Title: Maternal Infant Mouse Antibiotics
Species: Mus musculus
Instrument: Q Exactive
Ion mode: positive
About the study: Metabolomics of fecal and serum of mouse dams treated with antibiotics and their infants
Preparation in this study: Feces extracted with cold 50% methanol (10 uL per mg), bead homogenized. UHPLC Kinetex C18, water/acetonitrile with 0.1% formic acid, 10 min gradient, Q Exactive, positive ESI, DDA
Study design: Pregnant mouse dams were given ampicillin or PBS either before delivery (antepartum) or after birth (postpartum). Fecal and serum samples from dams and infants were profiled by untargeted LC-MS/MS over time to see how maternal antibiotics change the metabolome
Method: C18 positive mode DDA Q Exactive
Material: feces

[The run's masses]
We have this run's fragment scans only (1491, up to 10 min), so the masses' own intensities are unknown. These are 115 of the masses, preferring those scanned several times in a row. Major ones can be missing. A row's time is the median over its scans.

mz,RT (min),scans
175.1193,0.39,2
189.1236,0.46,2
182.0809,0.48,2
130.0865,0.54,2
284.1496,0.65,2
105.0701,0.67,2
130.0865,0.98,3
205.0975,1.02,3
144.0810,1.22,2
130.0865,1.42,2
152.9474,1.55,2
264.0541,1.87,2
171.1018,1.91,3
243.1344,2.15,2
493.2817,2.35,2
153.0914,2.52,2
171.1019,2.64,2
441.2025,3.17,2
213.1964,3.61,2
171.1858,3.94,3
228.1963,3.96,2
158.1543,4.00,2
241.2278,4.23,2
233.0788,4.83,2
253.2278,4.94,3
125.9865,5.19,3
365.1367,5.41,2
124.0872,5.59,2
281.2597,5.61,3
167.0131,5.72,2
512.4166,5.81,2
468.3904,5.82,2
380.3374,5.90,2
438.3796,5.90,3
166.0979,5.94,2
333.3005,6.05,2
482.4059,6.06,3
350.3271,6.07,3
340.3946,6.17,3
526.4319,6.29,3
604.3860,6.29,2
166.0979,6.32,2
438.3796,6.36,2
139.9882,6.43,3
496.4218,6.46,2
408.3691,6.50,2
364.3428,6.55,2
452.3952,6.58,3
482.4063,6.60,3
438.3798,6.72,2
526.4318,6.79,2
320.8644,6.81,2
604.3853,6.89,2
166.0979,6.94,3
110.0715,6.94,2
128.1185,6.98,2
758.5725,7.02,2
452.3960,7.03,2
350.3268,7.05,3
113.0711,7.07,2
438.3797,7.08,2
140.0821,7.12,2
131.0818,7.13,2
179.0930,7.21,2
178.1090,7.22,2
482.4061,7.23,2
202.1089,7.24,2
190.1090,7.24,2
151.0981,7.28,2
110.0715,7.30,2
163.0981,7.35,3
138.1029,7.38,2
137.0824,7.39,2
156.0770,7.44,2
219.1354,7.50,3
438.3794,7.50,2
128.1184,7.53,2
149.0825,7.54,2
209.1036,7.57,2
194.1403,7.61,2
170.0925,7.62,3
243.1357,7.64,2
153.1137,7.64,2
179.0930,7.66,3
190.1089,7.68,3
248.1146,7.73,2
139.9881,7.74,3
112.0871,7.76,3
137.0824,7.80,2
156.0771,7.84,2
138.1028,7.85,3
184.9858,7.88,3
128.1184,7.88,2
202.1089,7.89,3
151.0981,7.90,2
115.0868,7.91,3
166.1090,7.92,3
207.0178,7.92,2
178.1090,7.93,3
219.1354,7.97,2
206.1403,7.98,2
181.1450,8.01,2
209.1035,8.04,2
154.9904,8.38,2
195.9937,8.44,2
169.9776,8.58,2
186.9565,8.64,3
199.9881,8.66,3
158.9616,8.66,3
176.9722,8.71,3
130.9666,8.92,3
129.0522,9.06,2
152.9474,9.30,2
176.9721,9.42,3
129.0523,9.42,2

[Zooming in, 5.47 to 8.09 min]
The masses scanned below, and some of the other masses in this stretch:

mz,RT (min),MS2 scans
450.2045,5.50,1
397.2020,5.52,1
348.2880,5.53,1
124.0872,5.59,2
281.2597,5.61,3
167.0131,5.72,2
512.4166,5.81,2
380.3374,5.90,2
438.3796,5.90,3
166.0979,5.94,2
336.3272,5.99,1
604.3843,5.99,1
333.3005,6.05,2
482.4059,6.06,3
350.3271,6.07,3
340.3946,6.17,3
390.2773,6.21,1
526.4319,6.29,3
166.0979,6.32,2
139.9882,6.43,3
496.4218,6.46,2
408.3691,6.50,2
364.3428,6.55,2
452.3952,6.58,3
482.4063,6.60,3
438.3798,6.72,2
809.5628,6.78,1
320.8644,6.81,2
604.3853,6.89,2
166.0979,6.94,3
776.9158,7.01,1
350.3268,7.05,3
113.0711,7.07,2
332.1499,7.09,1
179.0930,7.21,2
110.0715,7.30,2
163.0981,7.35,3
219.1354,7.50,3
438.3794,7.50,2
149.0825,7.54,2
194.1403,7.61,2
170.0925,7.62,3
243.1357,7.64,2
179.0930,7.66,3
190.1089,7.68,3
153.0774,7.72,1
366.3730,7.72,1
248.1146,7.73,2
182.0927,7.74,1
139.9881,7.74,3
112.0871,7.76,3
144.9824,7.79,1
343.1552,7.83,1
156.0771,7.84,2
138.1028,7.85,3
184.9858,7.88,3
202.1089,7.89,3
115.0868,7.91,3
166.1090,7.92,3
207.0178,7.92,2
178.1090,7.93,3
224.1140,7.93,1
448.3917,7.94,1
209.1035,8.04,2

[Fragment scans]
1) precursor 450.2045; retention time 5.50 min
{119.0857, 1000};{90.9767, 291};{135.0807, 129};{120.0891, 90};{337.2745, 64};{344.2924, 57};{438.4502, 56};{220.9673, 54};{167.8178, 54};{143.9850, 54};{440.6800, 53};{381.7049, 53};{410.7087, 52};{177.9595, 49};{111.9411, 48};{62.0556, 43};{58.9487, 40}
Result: Low-mass fragments fit 135.0807 C9H11O+, 119.0857 C9H11+. No confident formula. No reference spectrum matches.

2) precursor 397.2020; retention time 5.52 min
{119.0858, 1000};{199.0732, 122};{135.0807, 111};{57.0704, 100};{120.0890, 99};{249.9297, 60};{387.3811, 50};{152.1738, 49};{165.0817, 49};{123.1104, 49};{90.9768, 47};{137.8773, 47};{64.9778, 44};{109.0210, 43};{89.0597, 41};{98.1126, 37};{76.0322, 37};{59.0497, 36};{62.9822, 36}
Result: Composition C24H29O5+; not identified further. A better scan would help confirm this. Estimated probability 0.94.
Ranked candidates for C24H30O6 [M+H-H2O]+: Dimethyldibenzylidene sorbitol, Cc1ccc(C2OC3COC(c4ccc(C)c(C)c4)OC3C(C(O)CO)O2)cc1C, p=17% | Cc1ccc(C)c(C2OC3COC(c4cc(C)ccc4C)OC3C(C(O)CO)O2)c1, p=6% | other, p=77%
Peak formulas, by exact mass: 135.0807 C9H11O+ | 119.0858 C9H11+ | 57.0704 C4H9+

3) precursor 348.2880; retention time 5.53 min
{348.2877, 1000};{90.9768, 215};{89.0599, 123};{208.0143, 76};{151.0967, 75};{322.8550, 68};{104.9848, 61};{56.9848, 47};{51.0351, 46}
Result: Low-mass fragments fit 89.0599 C4H9O2+. No confident formula. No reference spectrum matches.

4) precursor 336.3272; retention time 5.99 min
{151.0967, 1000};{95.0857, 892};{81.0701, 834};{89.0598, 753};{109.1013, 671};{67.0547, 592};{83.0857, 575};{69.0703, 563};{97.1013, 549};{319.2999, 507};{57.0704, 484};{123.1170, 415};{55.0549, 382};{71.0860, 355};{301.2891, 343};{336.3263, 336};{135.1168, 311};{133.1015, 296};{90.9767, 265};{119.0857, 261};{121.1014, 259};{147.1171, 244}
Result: Tentative composition C22H42NO+. The call may need more than this one scan. Estimated probability 0.65.
Peak formulas, by exact mass: 336.3263 C22H42NO+ precursor | 319.2999 C22H39O+ (loss of NH3) | 301.2891 C22H37+ (loss of H2O + NH3) | 147.1171 C11H15+ | 135.1168 C10H15+ | 133.1015 C10H13+ | 123.1170 C9H15+ | 121.1014 C9H13+ | 119.0857 C9H11+ | 109.1013 C8H13+ | 97.1013 C7H13+ | 95.0857 C7H11+ | 83.0857 C6H11+ | 81.0701 C6H9+ | 71.0860 C5H11+ | 69.0703 C5H9+ | 67.0547 C5H7+ | 57.0704 C4H9+ | 55.0549 C4H7+

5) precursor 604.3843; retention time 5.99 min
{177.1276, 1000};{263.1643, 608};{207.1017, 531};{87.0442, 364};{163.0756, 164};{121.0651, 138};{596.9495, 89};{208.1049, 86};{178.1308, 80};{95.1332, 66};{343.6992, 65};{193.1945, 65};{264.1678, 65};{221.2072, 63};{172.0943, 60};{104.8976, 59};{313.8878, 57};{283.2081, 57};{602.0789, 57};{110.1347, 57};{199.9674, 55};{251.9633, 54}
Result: Likely Cc1cc(CCC(=O)OCCOCCOCCOC(=O)CCc2cc(C)c(O)c(C(C)(C)C)c2)cc(C(C)(C)C)c1O (C34H50O8, [M+NH4]+). Estimated probability 0.82.
Ranked candidates for C34H50O8 [M+NH4]+: Cc1cc(CCC(=O)OCCOCCOCCOC(=O)CCc2cc(C)c(O)c(C(C)(C)C)c2)cc(C(C)(C)C)c1O, p=82% | other, p=18%
Peak formulas, by exact mass: 263.1643 C16H23O3+ (*CCOC(=O)CCc1cc(C)c(O)c(C(C)(C)C)c1) | 207.1017 C12H15O3+ | 193.1945 C14H25+ | 177.1276 C12H17O+ (*Cc1cc(C)c(O)c(C(C)(C)C)c1) | 163.0756 C10H11O2+ | 121.0651 C8H9O+ | 87.0442 C4H7O2+

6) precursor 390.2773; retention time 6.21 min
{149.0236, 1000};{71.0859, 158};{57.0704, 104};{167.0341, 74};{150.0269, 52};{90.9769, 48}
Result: Candidate ion formulas, none certain: C20H41NO4P+ 0.57. If right, neutral C20H40NO4P, [M+H]+. Assuming C20H41NO4P+: assigned ions: 71.0859 C5H11+, 57.0704 C4H9+. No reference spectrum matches.

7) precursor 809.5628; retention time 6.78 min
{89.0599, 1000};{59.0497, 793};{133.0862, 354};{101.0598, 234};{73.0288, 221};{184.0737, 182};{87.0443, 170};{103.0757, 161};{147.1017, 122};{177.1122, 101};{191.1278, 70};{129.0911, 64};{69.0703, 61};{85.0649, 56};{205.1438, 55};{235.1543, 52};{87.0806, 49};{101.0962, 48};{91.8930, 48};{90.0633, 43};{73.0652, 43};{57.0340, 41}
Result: Low-mass fragments fit 147.1017 C7H15O3+, 133.0862 C6H13O3+, 129.0911 C7H13O2+, 103.0757 C5H11O2+, 101.0598 C5H9O2+, 89.0599 C4H9O2+, 87.0443 C4H7O2+, 85.0649 C5H9O+, 73.0288 C3H5O2+, 69.0703 C5H9+, 59.0497 C3H7O+. No confident formula. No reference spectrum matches.

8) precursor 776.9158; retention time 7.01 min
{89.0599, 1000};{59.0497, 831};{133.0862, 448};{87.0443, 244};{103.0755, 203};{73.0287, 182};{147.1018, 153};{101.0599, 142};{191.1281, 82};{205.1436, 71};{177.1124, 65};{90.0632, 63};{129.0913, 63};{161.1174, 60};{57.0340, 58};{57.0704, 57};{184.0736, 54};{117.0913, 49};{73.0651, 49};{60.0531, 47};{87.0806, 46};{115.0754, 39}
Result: Low-mass fragments fit 161.1174 C8H17O3+, 147.1018 C7H15O3+, 133.0862 C6H13O3+, 129.0913 C7H13O2+, 103.0755 C5H11O2+, 101.0599 C5H9O2+, 89.0599 C4H9O2+, 87.0443 C4H7O2+, 73.0287 C3H5O2+, 59.0497 C3H7O+, 57.0340 C3H5O+. No confident formula. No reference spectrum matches.

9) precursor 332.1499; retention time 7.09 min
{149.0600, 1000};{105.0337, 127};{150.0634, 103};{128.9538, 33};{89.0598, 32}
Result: [M+NH4]+ of C18H18O5; probably Diethylene glycol dibenzoate, O=C(OCCOCCOC(=O)c1ccccc1)c1ccccc1 or a near isomer. Estimated probability 0.88.
Ranked candidates for C18H18O5 [M+NH4]+: Diethylene glycol dibenzoate, O=C(OCCOCCOC(=O)c1ccccc1)c1ccccc1, p=48% | other, p=52%
Peak formulas, by exact mass: 149.0600 C9H9O2+ | 105.0337 C7H5O+

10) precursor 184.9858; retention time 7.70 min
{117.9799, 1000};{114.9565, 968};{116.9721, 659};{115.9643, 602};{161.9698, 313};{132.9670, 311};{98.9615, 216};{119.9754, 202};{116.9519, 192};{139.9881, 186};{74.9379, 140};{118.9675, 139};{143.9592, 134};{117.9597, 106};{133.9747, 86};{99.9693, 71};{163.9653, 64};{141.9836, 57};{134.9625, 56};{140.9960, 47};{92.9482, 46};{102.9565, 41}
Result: Likely inorganic or metal-containing ion. Estimated probability 0.80.

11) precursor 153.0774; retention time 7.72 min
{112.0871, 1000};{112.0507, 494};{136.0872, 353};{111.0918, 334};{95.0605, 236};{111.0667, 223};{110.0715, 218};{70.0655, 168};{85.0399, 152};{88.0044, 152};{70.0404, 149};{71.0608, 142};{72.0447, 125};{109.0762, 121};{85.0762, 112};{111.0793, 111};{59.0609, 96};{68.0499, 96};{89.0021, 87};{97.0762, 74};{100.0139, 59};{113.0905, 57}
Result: Tentative composition C6H9N4O+. Estimated probability 0.85.
Peak formulas, by exact mass: 112.0507 C4H6N3O+ (loss of C2H3N) | 111.0667 C4H7N4+ (loss of C2H2O) | 110.0715 C5H8N3+ (loss of HNCO) | 97.0762 C5H9N2+ (loss of CN2O) | 95.0605 C5H7N2+ (loss of CH2N2O) | 85.0762 C4H9N2+ (loss of C2N2O) | 85.0399 C3H5N2O+ (loss of C3H4N2) | 72.0447 C3H6NO+ (loss of C3H3N3) | 71.0608 C3H7N2+ (loss of C3H2N2O) | 70.0655 C4H8N+ (loss of C2HN3O) | 68.0499 C4H6N+ (loss of C2H3N3O) | 59.0609 C2H7N2+ (loss of C4H2N2O)

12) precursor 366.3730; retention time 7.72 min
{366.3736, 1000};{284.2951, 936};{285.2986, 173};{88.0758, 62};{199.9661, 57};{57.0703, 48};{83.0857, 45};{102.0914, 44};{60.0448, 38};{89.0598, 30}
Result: [M+H]+ of C24H47NO; probably N-cyclohexyloctadecanamide, CCCCCCCCCCCCCCCCCC(=O)NC1CCCCC1 or a near isomer. Estimated probability 0.77.
Peak formulas, by exact mass: 366.3736 C24H48NO+ precursor | 284.2951 C18H38NO+ (loss of C6H10) | 102.0914 C5H12NO+ | 88.0758 C4H10NO+ | 83.0857 C6H11+ | 60.0448 C2H6NO+ | 57.0703 C4H9+

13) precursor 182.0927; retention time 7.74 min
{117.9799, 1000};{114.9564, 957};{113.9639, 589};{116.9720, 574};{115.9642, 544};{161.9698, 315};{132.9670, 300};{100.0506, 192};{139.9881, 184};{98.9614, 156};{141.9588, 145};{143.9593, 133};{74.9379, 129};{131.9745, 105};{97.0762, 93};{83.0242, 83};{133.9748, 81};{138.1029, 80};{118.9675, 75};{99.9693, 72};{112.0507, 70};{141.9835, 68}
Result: Tentative composition C8H12N3O2+. The call may need more than this one scan. Some main peaks are unassigned, so the spectrum may be mixed.

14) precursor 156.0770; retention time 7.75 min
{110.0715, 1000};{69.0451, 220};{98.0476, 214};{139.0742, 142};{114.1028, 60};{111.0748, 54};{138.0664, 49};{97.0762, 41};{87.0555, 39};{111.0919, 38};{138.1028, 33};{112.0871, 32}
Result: Likely histidine, NC(Cc1c[nH]cn1)C(=O)O (C6H9N3O2, [M+H]+). Estimated probability 0.78.
Ranked candidates for C6H9N3O2 [M+H]+: histidine, NC(Cc1c[nH]cn1)C(=O)O, p=78% | other, p=22%
Peak formulas, by exact mass: 139.0742 C6H9N3O+• | 138.0664 C6H8N3O+ (loss of H2O) | 110.0715 C5H8N3+ histidine immonium | 97.0762 C5H9N2+ (loss of CHNO2) | 69.0451 C3H5N2+ (loss of C3H5NO2)

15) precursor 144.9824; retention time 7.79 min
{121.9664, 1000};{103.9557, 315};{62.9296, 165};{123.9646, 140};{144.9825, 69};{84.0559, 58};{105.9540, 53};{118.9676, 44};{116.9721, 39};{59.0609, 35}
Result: Likely inorganic or metal-containing ion. Estimated probability 0.80.

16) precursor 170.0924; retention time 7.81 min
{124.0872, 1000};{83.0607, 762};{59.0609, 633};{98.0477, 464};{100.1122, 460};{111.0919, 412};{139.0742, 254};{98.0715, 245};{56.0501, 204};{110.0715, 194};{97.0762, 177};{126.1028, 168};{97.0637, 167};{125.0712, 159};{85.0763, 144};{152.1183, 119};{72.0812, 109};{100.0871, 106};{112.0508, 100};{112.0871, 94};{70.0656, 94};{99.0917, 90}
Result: Ion C7H12N3O2+, likely [M+H]+ of C7H11N3O2; structure open. Estimated probability 0.76.
Peak formulas, by exact mass: 139.0742 C6H9N3O+• | 126.1028 C6H12N3+ (loss of CO2) | 125.0712 C6H9N2O+ (loss of CH3NO) | 124.0872 C6H10N3+ (loss of CH2O2) | 112.0871 C5H10N3+ (loss of C2H2O2) | 112.0508 C4H6N3O+ (loss of C3H6O) | 111.0919 C6H11N2+ (loss of CHNO2) | 110.0715 C5H8N3+ (loss of C2H4O2) | 100.0871 C4H10N3+ (loss of C3H2O2) | 99.0917 C5H11N2+ (loss of C2HNO2) | 98.0715 C4H8N3+ (loss of C3H4O2) | 97.0762 C5H9N2+ (loss of C2H3NO2) | 85.0763 C4H9N2+ (loss of C3H3NO2) | 83.0607 C4H7N2+ (loss of C3H5NO2) | 72.0812 C4H10N+ (loss of C3H2N2O2) | 70.0656 C4H8N+ | 59.0609 C2H7N2+ | 56.0501 C3H6N+

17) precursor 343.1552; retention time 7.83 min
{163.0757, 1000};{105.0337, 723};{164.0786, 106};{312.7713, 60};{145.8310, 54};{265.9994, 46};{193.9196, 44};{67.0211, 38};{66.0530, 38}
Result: Tentatively Di(propylene glycol) dibenzoate, CC(COCC(C)OC(=O)c1ccccc1)OC(=O)c1ccccc1 (C20H22O5, [M+H]+). Estimated probability 0.60. Class: Benzene and substituted derivatives.
Ranked candidates for C20H22O5 [M+H]+: Di(propylene glycol) dibenzoate, CC(COCC(C)OC(=O)c1ccccc1)OC(=O)c1ccccc1, p=60% | 2-(2-benzoyloxypropoxy)propyl benzoate, CC(COC(=O)c1ccccc1)OCC(C)OC(=O)c1ccccc1, p=11% | 3-(3-benzoyloxypropoxy)propyl benzoate, O=C(OCCCOCCCOC(=O)c1ccccc1)c1ccccc1, p=10% | 2-(1-benzoyloxypropan-2-yloxy)propyl benzoate, CC(COC(=O)c1ccccc1)OC(C)COC(=O)c1ccccc1, p=9% | other, p=10%
Peak formulas, by exact mass: 163.0757 C10H11O2+ | 105.0337 C7H5O+

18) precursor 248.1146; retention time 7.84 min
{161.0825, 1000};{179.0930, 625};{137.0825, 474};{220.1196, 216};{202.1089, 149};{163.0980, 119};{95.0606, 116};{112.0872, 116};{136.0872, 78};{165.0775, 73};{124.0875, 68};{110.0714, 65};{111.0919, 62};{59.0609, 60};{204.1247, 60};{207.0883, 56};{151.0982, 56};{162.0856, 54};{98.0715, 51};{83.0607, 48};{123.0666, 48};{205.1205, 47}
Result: Neutral losses: CO to 220.1196, CH2O2 to 202.1089. Candidate ion formulas, none certain: C11H14N5O2+ 0.90. If right, neutral C11H13N5O2, [M+H]+. Assuming C11H14N5O2+: peaks explained: 220.1196 C10H14N5O+, 207.0883 C9H11N4O2+, 204.1247 C10H14N5+, 202.1089 C10H12N5+, 179.0930 C8H11N4O+, 165.0775 C7H9N4O+, 163.0980 C8H11N4+, 161.0825 C8H9N4+, 151.0982 C7H11N4+, 137.0825 C6H9N4+, 136.0872 C7H10N3+, 124.0875 C6H10N3+, 123.0666 C5H7N4+, 112.0872 C5H10N3+, 111.0919 C6H11N2+, 110.0714 C5H8N3+, 98.0715 C4H8N3+, 95.0606 C5H7N2+, 83.0607 C4H7N2+, 59.0609 C2H7N2+. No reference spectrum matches.

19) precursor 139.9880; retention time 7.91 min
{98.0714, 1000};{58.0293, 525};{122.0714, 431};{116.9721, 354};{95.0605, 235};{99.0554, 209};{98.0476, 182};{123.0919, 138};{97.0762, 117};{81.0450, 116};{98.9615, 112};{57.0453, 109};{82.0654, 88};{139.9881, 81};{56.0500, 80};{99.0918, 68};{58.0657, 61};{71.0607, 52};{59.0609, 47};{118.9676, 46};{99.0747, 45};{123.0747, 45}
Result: No confident formula. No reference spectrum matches.

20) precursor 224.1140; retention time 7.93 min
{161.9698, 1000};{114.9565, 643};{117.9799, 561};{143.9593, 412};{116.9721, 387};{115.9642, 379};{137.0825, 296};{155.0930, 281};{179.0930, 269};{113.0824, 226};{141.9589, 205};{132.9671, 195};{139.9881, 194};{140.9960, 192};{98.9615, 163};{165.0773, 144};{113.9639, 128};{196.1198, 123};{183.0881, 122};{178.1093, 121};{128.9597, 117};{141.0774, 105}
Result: Neutral losses: CO to 196.1198, CH3NO to 179.0930, CH2O2 to 178.1093. Low-mass fragments fit 155.0930 C6H11N4O+, 141.0774 C5H9N4O+, 137.0825 C6H9N4+, 113.0824 C4H9N4+. No confident formula. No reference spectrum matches.

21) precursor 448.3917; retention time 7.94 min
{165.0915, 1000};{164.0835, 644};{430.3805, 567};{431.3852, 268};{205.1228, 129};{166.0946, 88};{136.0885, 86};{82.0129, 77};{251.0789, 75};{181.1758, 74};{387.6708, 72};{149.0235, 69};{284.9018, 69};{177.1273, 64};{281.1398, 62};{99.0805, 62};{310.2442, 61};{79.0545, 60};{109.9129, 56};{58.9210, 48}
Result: Neutral losses: H2O to 430.3805. Low-mass fragments fit 165.0915 C10H13O2+, 99.0805 C6H11O+, 79.0545 C6H7+. Candidate ion formulas, none certain: C25H55NO3P+ 0.20; C27H50N3O2+ 0.08. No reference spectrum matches.

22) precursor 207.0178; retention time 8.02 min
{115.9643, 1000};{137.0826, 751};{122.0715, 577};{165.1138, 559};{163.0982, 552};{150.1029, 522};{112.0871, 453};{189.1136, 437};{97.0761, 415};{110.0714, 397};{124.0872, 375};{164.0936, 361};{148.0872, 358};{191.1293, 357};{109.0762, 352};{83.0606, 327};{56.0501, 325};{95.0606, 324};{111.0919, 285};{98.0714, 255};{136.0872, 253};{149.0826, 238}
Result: Likely inorganic or metal-containing ion. A better scan would help confirm this. Estimated probability 0.78.

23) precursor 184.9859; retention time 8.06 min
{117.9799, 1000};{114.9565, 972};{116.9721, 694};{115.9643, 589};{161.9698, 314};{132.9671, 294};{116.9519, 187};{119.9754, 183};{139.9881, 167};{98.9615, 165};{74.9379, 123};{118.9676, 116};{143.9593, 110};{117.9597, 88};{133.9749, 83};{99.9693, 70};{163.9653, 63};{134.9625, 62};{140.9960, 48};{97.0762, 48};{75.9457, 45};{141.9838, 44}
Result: Likely inorganic or metal-containing ion. Estimated probability 0.80.

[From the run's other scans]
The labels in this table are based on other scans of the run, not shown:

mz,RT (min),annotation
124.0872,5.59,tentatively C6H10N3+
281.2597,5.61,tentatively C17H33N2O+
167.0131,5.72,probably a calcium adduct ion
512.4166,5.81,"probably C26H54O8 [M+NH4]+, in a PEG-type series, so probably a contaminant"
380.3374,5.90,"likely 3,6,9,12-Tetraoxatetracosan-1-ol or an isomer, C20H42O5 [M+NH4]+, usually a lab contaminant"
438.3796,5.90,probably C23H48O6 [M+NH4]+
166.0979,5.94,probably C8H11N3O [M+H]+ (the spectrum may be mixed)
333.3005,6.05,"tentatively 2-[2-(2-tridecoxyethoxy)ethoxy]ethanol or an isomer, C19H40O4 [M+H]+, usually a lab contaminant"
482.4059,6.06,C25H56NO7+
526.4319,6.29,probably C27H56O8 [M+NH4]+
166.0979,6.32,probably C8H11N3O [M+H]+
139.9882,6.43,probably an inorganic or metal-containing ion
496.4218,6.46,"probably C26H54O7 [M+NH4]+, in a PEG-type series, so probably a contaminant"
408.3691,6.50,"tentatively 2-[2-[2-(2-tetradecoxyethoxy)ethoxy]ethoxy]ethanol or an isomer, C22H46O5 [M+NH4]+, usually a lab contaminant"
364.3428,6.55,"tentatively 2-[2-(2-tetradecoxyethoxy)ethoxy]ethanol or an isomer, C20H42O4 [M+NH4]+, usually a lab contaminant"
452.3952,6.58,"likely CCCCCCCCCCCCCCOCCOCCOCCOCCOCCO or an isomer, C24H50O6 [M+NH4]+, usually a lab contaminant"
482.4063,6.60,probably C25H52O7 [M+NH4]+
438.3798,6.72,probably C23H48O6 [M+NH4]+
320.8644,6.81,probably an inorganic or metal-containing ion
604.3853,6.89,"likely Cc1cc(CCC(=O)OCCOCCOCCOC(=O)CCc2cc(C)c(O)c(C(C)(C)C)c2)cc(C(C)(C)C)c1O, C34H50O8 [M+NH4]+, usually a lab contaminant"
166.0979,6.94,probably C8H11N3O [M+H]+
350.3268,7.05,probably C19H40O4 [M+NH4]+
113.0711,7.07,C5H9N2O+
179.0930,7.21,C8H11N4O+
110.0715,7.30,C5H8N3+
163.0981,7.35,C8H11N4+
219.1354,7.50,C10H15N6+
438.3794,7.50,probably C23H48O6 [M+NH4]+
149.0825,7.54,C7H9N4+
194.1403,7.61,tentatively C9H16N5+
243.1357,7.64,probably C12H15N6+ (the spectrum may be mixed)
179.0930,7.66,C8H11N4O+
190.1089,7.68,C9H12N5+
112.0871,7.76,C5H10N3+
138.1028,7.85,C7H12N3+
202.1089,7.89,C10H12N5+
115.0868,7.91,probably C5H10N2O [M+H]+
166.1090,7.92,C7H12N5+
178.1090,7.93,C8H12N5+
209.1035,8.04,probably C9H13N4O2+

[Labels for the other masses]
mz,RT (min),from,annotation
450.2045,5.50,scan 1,unknown
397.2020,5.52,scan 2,probably C24H29O5+
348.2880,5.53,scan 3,unknown
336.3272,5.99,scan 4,tentatively C22H42NO+
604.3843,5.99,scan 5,"likely Cc1cc(CCC(=O)OCCOCCOCCOC(=O)CCc2cc(C)c(O)c(C(C)(C)C)c2)cc(C(C)(C)C)c1O, C34H50O8 [M+NH4]+, usually a lab contaminant"
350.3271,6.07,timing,"probably [M+NH4]+ of the molecule that gives 333.3005 (tentatively 2-[2-(2-tridecoxyethoxy)ethoxy]ethanol or an isomer), usually a lab contaminant"
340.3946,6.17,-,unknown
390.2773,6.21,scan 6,unknown
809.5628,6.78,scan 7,unknown
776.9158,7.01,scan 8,unknown
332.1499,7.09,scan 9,"likely Diethylene glycol dibenzoate or an isomer, C18H18O5 [M+NH4]+, usually a lab contaminant"
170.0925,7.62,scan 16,probably C7H11N3O2 [M+H]+
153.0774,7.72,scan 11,tentatively C6H9N4O+
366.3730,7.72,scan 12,"likely N-cyclohexyloctadecanamide or an isomer, C24H47NO [M+H]+, usually a lab contaminant"
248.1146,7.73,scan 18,unknown
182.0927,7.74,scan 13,tentatively C8H12N3O2+ (the spectrum may be mixed)
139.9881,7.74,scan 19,unknown
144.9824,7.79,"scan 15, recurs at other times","probably an inorganic or metal-containing ion (perhaps background, or a peak's tail)"
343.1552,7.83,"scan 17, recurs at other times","tentatively Di(propylene glycol) dibenzoate, C20H22O5 [M+H]+, usually a lab contaminant (perhaps background, or a peak's tail)"
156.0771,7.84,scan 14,"likely histidine, C6H9N3O2 [M+H]+"
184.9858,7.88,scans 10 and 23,probably an inorganic or metal-containing ion
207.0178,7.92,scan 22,probably an inorganic or metal-containing ion
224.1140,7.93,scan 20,unknown
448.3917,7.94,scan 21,unknown

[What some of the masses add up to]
- At 6.05 min, 2 masses probably come from one molecule, tentatively 2-[2-(2-tridecoxyethoxy)ethoxy]ethanol or an isomer (C19H40O4), usually a lab contaminant: 333.3005 [M+H]+ and 350.3271 [M+NH4]+.